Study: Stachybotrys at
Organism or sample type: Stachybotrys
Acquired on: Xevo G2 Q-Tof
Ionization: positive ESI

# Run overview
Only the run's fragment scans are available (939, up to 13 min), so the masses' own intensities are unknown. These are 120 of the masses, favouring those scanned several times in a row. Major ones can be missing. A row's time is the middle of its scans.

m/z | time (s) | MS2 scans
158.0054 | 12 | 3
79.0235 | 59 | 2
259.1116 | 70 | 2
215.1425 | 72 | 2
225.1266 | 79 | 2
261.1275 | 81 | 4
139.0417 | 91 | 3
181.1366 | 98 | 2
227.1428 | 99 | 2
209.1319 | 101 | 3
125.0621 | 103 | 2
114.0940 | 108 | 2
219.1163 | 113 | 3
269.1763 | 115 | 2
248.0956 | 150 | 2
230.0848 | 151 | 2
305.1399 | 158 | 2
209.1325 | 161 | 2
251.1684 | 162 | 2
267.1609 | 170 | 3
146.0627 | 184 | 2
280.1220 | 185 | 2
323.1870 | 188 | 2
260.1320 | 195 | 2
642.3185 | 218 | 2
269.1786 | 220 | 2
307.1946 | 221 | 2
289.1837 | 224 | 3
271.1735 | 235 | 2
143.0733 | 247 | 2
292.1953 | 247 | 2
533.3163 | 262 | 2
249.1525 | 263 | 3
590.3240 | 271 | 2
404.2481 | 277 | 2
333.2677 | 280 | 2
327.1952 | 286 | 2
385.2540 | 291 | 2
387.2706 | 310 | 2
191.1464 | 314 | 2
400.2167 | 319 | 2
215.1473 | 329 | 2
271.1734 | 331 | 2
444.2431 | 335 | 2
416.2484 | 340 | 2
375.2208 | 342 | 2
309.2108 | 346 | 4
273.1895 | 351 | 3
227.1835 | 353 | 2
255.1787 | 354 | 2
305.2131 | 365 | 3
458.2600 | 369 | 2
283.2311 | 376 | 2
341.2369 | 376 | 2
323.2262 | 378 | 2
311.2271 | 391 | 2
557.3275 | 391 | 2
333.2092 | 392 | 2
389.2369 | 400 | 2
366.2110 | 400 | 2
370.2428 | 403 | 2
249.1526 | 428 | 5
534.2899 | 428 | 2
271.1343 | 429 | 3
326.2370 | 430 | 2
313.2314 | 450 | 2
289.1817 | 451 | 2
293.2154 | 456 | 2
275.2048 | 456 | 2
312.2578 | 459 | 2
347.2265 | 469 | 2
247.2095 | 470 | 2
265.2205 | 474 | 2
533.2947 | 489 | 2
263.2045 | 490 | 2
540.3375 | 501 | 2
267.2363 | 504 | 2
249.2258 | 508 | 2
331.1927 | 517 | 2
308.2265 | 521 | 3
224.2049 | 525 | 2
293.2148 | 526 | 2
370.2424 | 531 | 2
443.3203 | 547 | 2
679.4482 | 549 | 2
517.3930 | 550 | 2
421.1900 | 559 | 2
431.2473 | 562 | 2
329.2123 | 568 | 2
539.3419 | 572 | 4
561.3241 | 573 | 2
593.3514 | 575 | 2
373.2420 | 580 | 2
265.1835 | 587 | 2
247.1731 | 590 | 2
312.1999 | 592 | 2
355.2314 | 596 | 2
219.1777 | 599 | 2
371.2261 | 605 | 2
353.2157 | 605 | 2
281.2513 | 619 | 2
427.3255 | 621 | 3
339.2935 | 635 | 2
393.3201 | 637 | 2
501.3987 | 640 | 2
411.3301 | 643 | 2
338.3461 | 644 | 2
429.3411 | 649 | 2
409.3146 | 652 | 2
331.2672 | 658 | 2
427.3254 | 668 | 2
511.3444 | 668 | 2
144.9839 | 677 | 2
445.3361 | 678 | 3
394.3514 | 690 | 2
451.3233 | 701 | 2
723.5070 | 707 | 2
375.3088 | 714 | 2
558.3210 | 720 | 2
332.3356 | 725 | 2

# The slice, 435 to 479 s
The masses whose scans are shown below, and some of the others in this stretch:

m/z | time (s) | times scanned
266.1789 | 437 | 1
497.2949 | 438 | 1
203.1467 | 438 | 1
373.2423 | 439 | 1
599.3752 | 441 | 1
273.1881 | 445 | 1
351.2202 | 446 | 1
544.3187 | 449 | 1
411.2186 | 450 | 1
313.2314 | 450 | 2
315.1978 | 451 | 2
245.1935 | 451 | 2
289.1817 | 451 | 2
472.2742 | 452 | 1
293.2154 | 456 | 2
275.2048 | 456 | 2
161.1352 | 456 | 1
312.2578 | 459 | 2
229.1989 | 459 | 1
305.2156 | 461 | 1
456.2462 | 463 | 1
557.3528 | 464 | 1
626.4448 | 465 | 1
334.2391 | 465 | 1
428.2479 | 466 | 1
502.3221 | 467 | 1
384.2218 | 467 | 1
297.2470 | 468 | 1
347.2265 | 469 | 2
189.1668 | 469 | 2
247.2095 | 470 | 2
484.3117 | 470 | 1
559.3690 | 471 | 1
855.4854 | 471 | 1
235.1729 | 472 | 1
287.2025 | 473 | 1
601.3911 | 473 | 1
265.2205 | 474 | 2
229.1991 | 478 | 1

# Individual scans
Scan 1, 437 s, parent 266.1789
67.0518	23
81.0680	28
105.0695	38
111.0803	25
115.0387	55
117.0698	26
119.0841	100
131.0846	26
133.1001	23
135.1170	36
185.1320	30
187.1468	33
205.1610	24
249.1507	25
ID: Ion formula probably C15H24NO3+.

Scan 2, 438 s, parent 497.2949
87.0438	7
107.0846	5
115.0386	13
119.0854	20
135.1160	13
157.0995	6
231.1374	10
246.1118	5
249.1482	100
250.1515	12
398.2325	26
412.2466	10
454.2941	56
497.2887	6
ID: Ion formula probably C30H41O6+.
Fragment ions: 497.2887: precursor; 249.1482: C15H21O3+; 231.1374: C15H19O2+; 135.1160: C10H15+; 119.0854: C9H11+; 115.0386: C5H7O3+; 107.0846: C8H11+; 87.0438: C4H7O2+

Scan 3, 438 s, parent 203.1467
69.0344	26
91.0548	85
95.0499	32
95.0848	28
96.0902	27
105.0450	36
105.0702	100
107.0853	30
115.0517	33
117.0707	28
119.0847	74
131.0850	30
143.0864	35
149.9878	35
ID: No annotation.

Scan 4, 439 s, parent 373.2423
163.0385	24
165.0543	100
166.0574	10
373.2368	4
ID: Likely formula C23H32O4 ([M+H]+, ion C23H33O4+). Likely class: Prenol lipids.
Fragment ions: 373.2368: precursor; 165.0543: C9H9O3+; 163.0385: C9H7O3+
Ranked candidates for C23H32O4 [M+H]+: LL-Z1272.Episilon, CC(=CCc1c(O)cc(C)c(C=O)c1O)CCC1(C)C(C)CCC(=O)C1C, p=0.23; Cc1cc(O)c2c(c1C=O)OC1(C2)C(C)CCC2C(C)(C)C(O)CCC21C, p=0.17; CC1=C(Cc2c(O)cc(C)c(C=O)c2O)C2(C)CCC(O)C(C)(C)C2CC1, p=0.05; other, p=0.55

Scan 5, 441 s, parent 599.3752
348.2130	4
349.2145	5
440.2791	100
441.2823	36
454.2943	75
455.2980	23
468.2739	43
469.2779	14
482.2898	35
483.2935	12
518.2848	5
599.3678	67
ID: Likely formula C34H50N2O7 ([M+H]+, ion C34H51N2O7+). Likely class: Carboxylic acids and derivatives.
Fragment ions: 599.3678: precursor; 482.2898: C29H40NO5+; 468.2739: C28H38NO5+; 454.2943: C28H40NO4+; 440.2791: C27H38NO4+; 349.2145: C24H29O2+

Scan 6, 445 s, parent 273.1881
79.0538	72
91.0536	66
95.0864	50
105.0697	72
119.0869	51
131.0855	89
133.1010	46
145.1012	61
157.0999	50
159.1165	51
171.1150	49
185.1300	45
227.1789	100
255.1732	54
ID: Composition C18H25O2+; not identified further.
Fragment ions: 255.1732: C18H23O+ loss of H2O; 227.1789: C17H23+ loss of CH2O2; 159.1165: C12H15+; 157.0999: C12H13+; 145.1012: C11H13+; 133.1010: C10H13+; 131.0855: C10H11+; 105.0697: C8H9+; 95.0864: C7H11+; 91.0536: C7H7+; 79.0538: C6H7+

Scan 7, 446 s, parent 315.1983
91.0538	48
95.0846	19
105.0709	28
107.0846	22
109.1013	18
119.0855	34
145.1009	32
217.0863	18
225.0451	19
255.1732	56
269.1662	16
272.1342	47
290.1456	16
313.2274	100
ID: Composition C20H27O3+; not identified further.

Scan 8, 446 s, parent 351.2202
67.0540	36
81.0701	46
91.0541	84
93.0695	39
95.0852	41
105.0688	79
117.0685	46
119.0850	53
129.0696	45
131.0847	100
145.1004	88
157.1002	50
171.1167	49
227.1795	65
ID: Composition C20H31O5+; not identified further.
Fragment ions: 227.1795: C17H23+; 171.1167: C13H15+; 157.1002: C12H13+; 145.1004: C11H13+; 131.0847: C10H11+; 129.0696: C10H9+; 119.0850: C9H11+; 117.0685: C9H9+; 105.0688: C8H9+; 95.0852: C7H11+; 93.0695: C7H9+; 91.0541: C7H7+; 81.0701: C6H9+; 67.0540: C5H7+

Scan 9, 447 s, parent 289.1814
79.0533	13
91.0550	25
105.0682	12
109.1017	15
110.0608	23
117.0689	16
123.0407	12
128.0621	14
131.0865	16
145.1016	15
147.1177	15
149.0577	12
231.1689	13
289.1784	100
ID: Ion formula probably C18H25O3+. This scan alone may not settle the call.

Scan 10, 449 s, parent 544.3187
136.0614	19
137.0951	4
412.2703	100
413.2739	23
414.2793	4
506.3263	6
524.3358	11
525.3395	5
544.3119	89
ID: Ion formula probably C28H42N5O6+. Likely class: Purine nucleosides.
Fragment ions: 544.3119: precursor; 412.2703: C23H34N5O2+; 137.0951: C9H13O+; 136.0614: C5H6N5+

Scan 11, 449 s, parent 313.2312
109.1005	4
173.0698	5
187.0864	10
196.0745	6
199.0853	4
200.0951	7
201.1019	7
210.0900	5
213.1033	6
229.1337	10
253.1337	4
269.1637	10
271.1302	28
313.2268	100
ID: Small ions: 109.1005 C8H13+.

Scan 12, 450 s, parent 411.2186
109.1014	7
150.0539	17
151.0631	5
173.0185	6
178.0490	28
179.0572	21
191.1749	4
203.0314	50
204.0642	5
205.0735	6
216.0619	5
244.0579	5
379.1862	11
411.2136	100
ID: Ion formula probably C23H32NaO5+. This scan alone may not settle the call.

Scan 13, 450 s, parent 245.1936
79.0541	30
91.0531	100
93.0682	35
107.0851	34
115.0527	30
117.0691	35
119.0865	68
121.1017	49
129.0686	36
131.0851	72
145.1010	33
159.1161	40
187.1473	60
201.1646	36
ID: Not annotated.

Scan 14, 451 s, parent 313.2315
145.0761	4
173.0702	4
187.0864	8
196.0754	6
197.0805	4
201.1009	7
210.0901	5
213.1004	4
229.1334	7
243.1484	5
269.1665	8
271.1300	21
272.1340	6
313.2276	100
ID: Unassigned.

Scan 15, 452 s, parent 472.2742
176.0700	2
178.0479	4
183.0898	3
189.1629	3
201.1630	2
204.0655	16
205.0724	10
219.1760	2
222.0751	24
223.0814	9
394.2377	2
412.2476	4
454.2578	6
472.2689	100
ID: Likely formula C27H37NO6 ([M+H]+, ion C27H38NO6+).
Fragment ions: 472.2689: precursor; 454.2578: C27H36NO5+ loss of H2O; 412.2476: C25H34NO4+ loss of C2H4O2; 394.2377: C25H32NO3+ loss of C2H6O3; 222.0751: C11H12NO4+; 205.0724: C11H11NO3+•; 204.0655: C11H10NO3+; 201.1630: C15H21+; 189.1629: C14H21+; 183.0898: C9H13NO3+•; 176.0700: C10H10NO2+

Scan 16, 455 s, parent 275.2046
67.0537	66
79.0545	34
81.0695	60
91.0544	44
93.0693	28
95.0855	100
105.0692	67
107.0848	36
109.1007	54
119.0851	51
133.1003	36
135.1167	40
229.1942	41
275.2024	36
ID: Composition C18H27O2+; not identified further. Likely class: Fatty Acyls.
Fragment ions: 275.2024: precursor; 229.1942: C17H25+ loss of CH2O2; 135.1167: C10H15+; 133.1003: C10H13+; 119.0851: C9H11+; 109.1007: C8H13+; 107.0848: C8H11+; 105.0692: C8H9+; 95.0855: C7H11+; 93.0693: C7H9+; 91.0544: C7H7+; 81.0695: C6H9+; 79.0545: C6H7+; 67.0537: C5H7+

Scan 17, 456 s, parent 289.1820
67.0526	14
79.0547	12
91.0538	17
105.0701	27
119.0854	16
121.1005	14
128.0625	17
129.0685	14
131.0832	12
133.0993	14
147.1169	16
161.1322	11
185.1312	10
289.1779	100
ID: Small ions: 105.0701 C8H9+, 79.0547 C6H7+.

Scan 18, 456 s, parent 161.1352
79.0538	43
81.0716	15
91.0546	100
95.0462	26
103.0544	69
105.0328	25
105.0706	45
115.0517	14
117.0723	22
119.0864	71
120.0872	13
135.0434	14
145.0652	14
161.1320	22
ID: Ion formula probably C12H17+. The call may need more than this one scan.
Fragment ions: 161.1320: precursor; 119.0864: C9H11+ loss of C3H6; 105.0706: C8H9+ loss of C4H8; 103.0544: C8H7+ loss of C4H10; 91.0546: C7H7+ loss of C5H10; 79.0538: C6H7+ loss of C6H10
Ranked candidates for C12H18O [M+H-H2O]+: 1-ethenyl-2-methyl-5-prop-1-en-2-ylcyclohex-2-en-1-ol, C=CC1(O)CC(C(=C)C)CC=C1C, p=0.14; other, p=0.86

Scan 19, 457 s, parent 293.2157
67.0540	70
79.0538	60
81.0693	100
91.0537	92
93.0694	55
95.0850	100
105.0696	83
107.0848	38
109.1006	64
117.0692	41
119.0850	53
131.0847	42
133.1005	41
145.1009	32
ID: Likely formula C18H28O3 ([M+H]+, ion C18H29O3+).
Fragment ions: 145.1009: C11H13+; 133.1005: C10H13+; 131.0847: C10H11+; 119.0850: C9H11+; 117.0692: C9H9+; 109.1006: C8H13+; 107.0848: C8H11+; 105.0696: C8H9+; 95.0850: C7H11+; 93.0694: C7H9+; 91.0537: C7H7+; 81.0693: C6H9+; 79.0538: C6H7+; 67.0540: C5H7+

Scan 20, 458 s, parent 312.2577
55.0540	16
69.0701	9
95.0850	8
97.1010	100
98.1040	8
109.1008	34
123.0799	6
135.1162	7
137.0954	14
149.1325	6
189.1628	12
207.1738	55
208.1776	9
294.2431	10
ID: Composition C18H34NO3+; not identified further.
Fragment ions: 294.2431: C18H32NO2+ loss of H2O; 207.1738: C14H23O+; 149.1325: C11H17+; 137.0954: C9H13O+; 135.1162: C10H15+; 123.0799: C8H11O+; 109.1008: C8H13+; 97.1010: C7H13+; 95.0850: C7H11+; 69.0701: C5H9+; 55.0540: C4H7+

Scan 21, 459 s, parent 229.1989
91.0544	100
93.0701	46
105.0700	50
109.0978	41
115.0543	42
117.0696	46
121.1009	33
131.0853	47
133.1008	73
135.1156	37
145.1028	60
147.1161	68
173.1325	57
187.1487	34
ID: Composition C17H25+; not identified further.
Fragment ions: 187.1487: C14H19+ loss of C3H6; 173.1325: C13H17+ loss of C4H8; 147.1161: C11H15+ loss of C6H10; 135.1156: C10H15+ loss of C7H10; 133.1008: C10H13+ loss of C7H12; 131.0853: C10H11+ loss of C7H14; 121.1009: C9H13+; 117.0696: C9H9+; 115.0543: C9H7+; 105.0700: C8H9+; 93.0701: C7H9+; 91.0544: C7H7+

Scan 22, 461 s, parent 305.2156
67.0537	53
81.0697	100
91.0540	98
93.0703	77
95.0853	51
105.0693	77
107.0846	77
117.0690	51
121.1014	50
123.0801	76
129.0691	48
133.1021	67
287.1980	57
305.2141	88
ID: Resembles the [M+H-H2O]+ spectrum of FA 18:4+1O (CCC=CCC1C(=O)C=CC1CCCCCCCC(=O)O, m/z 275.2006); the precursor differs by +CH2O. Ion formula C19H29O3+. The scaffold is a hypothesis.
Fragment ions: 305.2141: precursor; 129.0691: C10H9+; 123.0801: C8H11O+; 121.1014: C9H13+; 117.0690: C9H9+; 107.0846: C8H11+; 105.0693: C8H9+; 95.0853: C7H11+; 93.0703: C7H9+; 91.0540: C7H7+; 81.0697: C6H9+

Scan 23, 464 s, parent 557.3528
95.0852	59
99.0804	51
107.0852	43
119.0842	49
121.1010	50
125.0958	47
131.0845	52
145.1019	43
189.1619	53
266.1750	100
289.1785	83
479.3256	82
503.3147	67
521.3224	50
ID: Precursor loses 3 H2O to 503.3147. Small ions: 145.1019 C11H13+, 121.1010 C9H13+, 107.0852 C8H11+, 95.0852 C7H11+.

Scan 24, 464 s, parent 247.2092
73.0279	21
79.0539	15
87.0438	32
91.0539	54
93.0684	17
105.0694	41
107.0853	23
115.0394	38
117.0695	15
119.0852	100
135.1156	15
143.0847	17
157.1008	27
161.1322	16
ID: Ion formula probably C17H27O+.
Fragment ions: 161.1322: C12H17+ loss of C5H10O; 135.1156: C10H15+; 119.0852: C9H11+; 117.0695: C9H9+; 107.0853: C8H11+; 105.0694: C8H9+; 91.0539: C7H7+; 79.0539: C6H7+

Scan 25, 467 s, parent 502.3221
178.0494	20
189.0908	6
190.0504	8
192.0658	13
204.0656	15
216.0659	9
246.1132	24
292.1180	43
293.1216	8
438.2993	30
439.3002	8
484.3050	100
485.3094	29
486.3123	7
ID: Likely formula C29H43NO6 ([M+H]+, ion C29H44NO6+).
Fragment ions: 484.3050: C29H42NO5+ loss of H2O; 438.2993: C28H40NO3+ loss of CH2O2 + H2O; 292.1180: C15H18NO5+; 246.1132: C14H16NO3+; 216.0659: C12H10NO3+; 204.0656: C11H10NO3+; 192.0658: C10H10NO3+; 190.0504: C10H8NO3+; 189.0908: C12H13O2+; 178.0494: C9H8NO3+

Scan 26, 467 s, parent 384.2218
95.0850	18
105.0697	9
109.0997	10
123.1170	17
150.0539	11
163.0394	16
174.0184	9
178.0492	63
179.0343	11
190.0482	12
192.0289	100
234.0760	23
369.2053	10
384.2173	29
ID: Formula candidates: C23H30NO4+, score 0.62. If right, neutral C23H29NO4, [M+H]+. Under C23H30NO4+: fragment formulas: 234.0760 C12H12NO4+, 192.0289 C9H6NO4+, 190.0482 C10H8NO3+, 179.0343 C9H7O4+, 178.0492 C9H8NO3+, 163.0394 C9H7O3+, 150.0539 C8H8NO2+, 123.1170 C9H15+, 105.0697 C8H9+, 95.0850 C7H11+.

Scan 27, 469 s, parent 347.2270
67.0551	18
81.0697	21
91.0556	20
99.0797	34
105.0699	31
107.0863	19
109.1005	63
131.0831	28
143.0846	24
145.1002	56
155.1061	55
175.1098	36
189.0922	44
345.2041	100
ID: Ion formula probably C21H31O4+. This scan alone may not settle the call.
Fragment ions: 155.1061: C9H15O2+; 145.1002: C11H13+; 143.0846: C11H11+; 109.1005: C8H13+; 107.0863: C8H11+; 105.0699: C8H9+; 99.0797: C6H11O+; 81.0697: C6H9+; 67.0551: C5H7+

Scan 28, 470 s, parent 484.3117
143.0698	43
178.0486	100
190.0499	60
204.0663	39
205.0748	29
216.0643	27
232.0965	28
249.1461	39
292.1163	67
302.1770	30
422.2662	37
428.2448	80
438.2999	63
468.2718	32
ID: Appears at about the same time as scan 25, and the two masses fit one molecule, C29H43NO6, as [M+H]+ there and [M+H-H2O]+ here. So this ion is probably C29H42NO5+.
Fragment ions: 468.2718: C28H38NO5+ loss of CH4; 438.2999: C28H40NO3+ loss of CH2O2; 428.2448: C25H34NO5+ loss of C4H8; 422.2662: C27H36NO3+ loss of C2H6O2; 292.1163: C15H18NO5+; 232.0965: C13H14NO3+; 216.0643: C12H10NO3+; 204.0663: C11H10NO3+; 190.0499: C10H8NO3+; 178.0486: C9H8NO3+; 143.0698: C7H11O3+

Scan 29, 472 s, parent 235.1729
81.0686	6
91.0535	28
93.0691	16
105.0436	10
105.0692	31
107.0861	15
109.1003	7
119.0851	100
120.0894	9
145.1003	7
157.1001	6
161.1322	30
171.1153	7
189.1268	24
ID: Composition C15H23O2+; not identified further.
Fragment ions: 189.1268: C13H17O+ loss of C2H6O; 171.1153: C13H15+; 161.1322: C12H17+ loss of C3H6O2; 157.1001: C12H13+; 145.1003: C11H13+ loss of C4H10O2; 119.0851: C9H11+; 109.1003: C8H13+; 107.0861: C8H11+; 105.0692: C8H9+; 93.0691: C7H9+; 91.0535: C7H7+; 81.0686: C6H9+

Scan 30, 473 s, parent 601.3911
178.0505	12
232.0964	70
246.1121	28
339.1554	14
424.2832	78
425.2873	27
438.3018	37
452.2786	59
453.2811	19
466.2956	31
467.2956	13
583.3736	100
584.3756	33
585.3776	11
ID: Ion formula probably C34H53N2O7+.
Fragment ions: 583.3736: C34H51N2O6+ loss of H2O; 467.2956: C33H39O2+; 466.2956: C29H40NO4+; 452.2786: C28H38NO4+; 424.2832: C27H38NO3+; 339.1554: C16H23N2O6+; 246.1121: C14H16NO3+; 232.0964: C13H14NO3+; 178.0505: C9H8NO3+

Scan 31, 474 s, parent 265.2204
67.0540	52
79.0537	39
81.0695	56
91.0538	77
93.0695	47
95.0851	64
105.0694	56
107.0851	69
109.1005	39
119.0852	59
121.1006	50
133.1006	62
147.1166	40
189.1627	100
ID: Composition C17H29O2+; not identified further.
Fragment ions: 189.1627: C14H21+ loss of C3H8O2; 147.1166: C11H15+; 133.1006: C10H13+; 121.1006: C9H13+; 119.0852: C9H11+; 109.1005: C8H13+; 107.0851: C8H11+; 105.0694: C8H9+; 95.0851: C7H11+; 93.0695: C7H9+; 91.0538: C7H7+; 81.0695: C6H9+; 79.0537: C6H7+; 67.0540: C5H7+

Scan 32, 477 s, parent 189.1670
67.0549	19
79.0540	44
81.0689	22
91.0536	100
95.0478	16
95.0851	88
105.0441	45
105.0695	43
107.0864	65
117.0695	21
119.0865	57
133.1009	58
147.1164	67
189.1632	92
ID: Composition C14H21+; not identified further.
Fragment ions: 189.1632: precursor; 147.1164: C11H15+ loss of C3H6; 133.1009: C10H13+ loss of C4H8; 117.0695: C9H9+ loss of C5H12; 107.0864: C8H11+ loss of C6H10; 105.0695: C8H9+ loss of C6H12; 95.0851: C7H11+ loss of C7H10; 91.0536: C7H7+ loss of C7H14; 81.0689: C6H9+; 79.0540: C6H7+; 67.0549: C5H7+

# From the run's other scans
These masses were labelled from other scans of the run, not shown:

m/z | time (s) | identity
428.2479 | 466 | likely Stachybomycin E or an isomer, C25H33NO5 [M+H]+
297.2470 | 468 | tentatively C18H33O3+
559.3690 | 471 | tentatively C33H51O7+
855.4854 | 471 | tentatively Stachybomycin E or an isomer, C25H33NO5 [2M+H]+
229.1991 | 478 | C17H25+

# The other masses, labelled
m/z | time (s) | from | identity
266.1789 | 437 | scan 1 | tentatively C15H24NO3+
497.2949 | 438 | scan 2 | tentatively C30H41O6+
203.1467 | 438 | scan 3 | unknown
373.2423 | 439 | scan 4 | probably C23H32O4 [M+H]+
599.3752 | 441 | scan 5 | probably C34H50N2O7 [M+H]+
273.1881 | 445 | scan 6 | C18H25O2+
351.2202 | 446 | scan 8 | C20H31O5+
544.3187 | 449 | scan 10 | tentatively C28H42N5O6+
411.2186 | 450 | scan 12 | tentatively C23H32NaO5+
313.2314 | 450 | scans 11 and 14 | unknown
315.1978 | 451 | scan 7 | probably C20H27O3+
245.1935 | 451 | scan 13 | unknown
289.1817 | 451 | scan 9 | tentatively C18H25O3+
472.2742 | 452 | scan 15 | probably C27H37NO6 [M+H]+
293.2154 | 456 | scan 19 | probably C18H28O3 [M+H]+
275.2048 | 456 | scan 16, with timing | probably [M+H-H2O]+ of the molecule that gives 293.2154 (C18H28O3)
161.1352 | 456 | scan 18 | tentatively C12H17+
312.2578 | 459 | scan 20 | C18H34NO3+
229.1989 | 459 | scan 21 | C17H25+
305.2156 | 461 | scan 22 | C19H29O3+
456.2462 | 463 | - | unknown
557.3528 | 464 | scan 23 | unknown
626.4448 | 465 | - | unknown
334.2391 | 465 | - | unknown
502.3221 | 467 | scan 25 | probably C29H43NO6 [M+H]+
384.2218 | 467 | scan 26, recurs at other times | unknown (perhaps background, or a peak's tail)
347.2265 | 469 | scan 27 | tentatively C21H31O4+
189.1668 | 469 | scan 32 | C14H21+
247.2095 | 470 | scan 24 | tentatively C17H27O+
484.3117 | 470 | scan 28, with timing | probably [M+H-H2O]+ of the molecule that gives 502.3221 (C29H43NO6)
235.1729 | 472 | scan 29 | C15H23O2+
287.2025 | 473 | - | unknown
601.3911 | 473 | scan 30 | tentatively C34H53N2O7+
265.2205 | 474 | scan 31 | C17H29O2+

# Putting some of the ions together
- At 456 s, 2 masses probably come from one molecule, C18H28O3: 293.2154 [M+H]+ and 275.2048 [M+H-H2O]+.
- At 467 s, 2 masses probably come from one molecule, C29H43NO6: 502.3221 [M+H]+ and 484.3117 [M+H-H2O]+.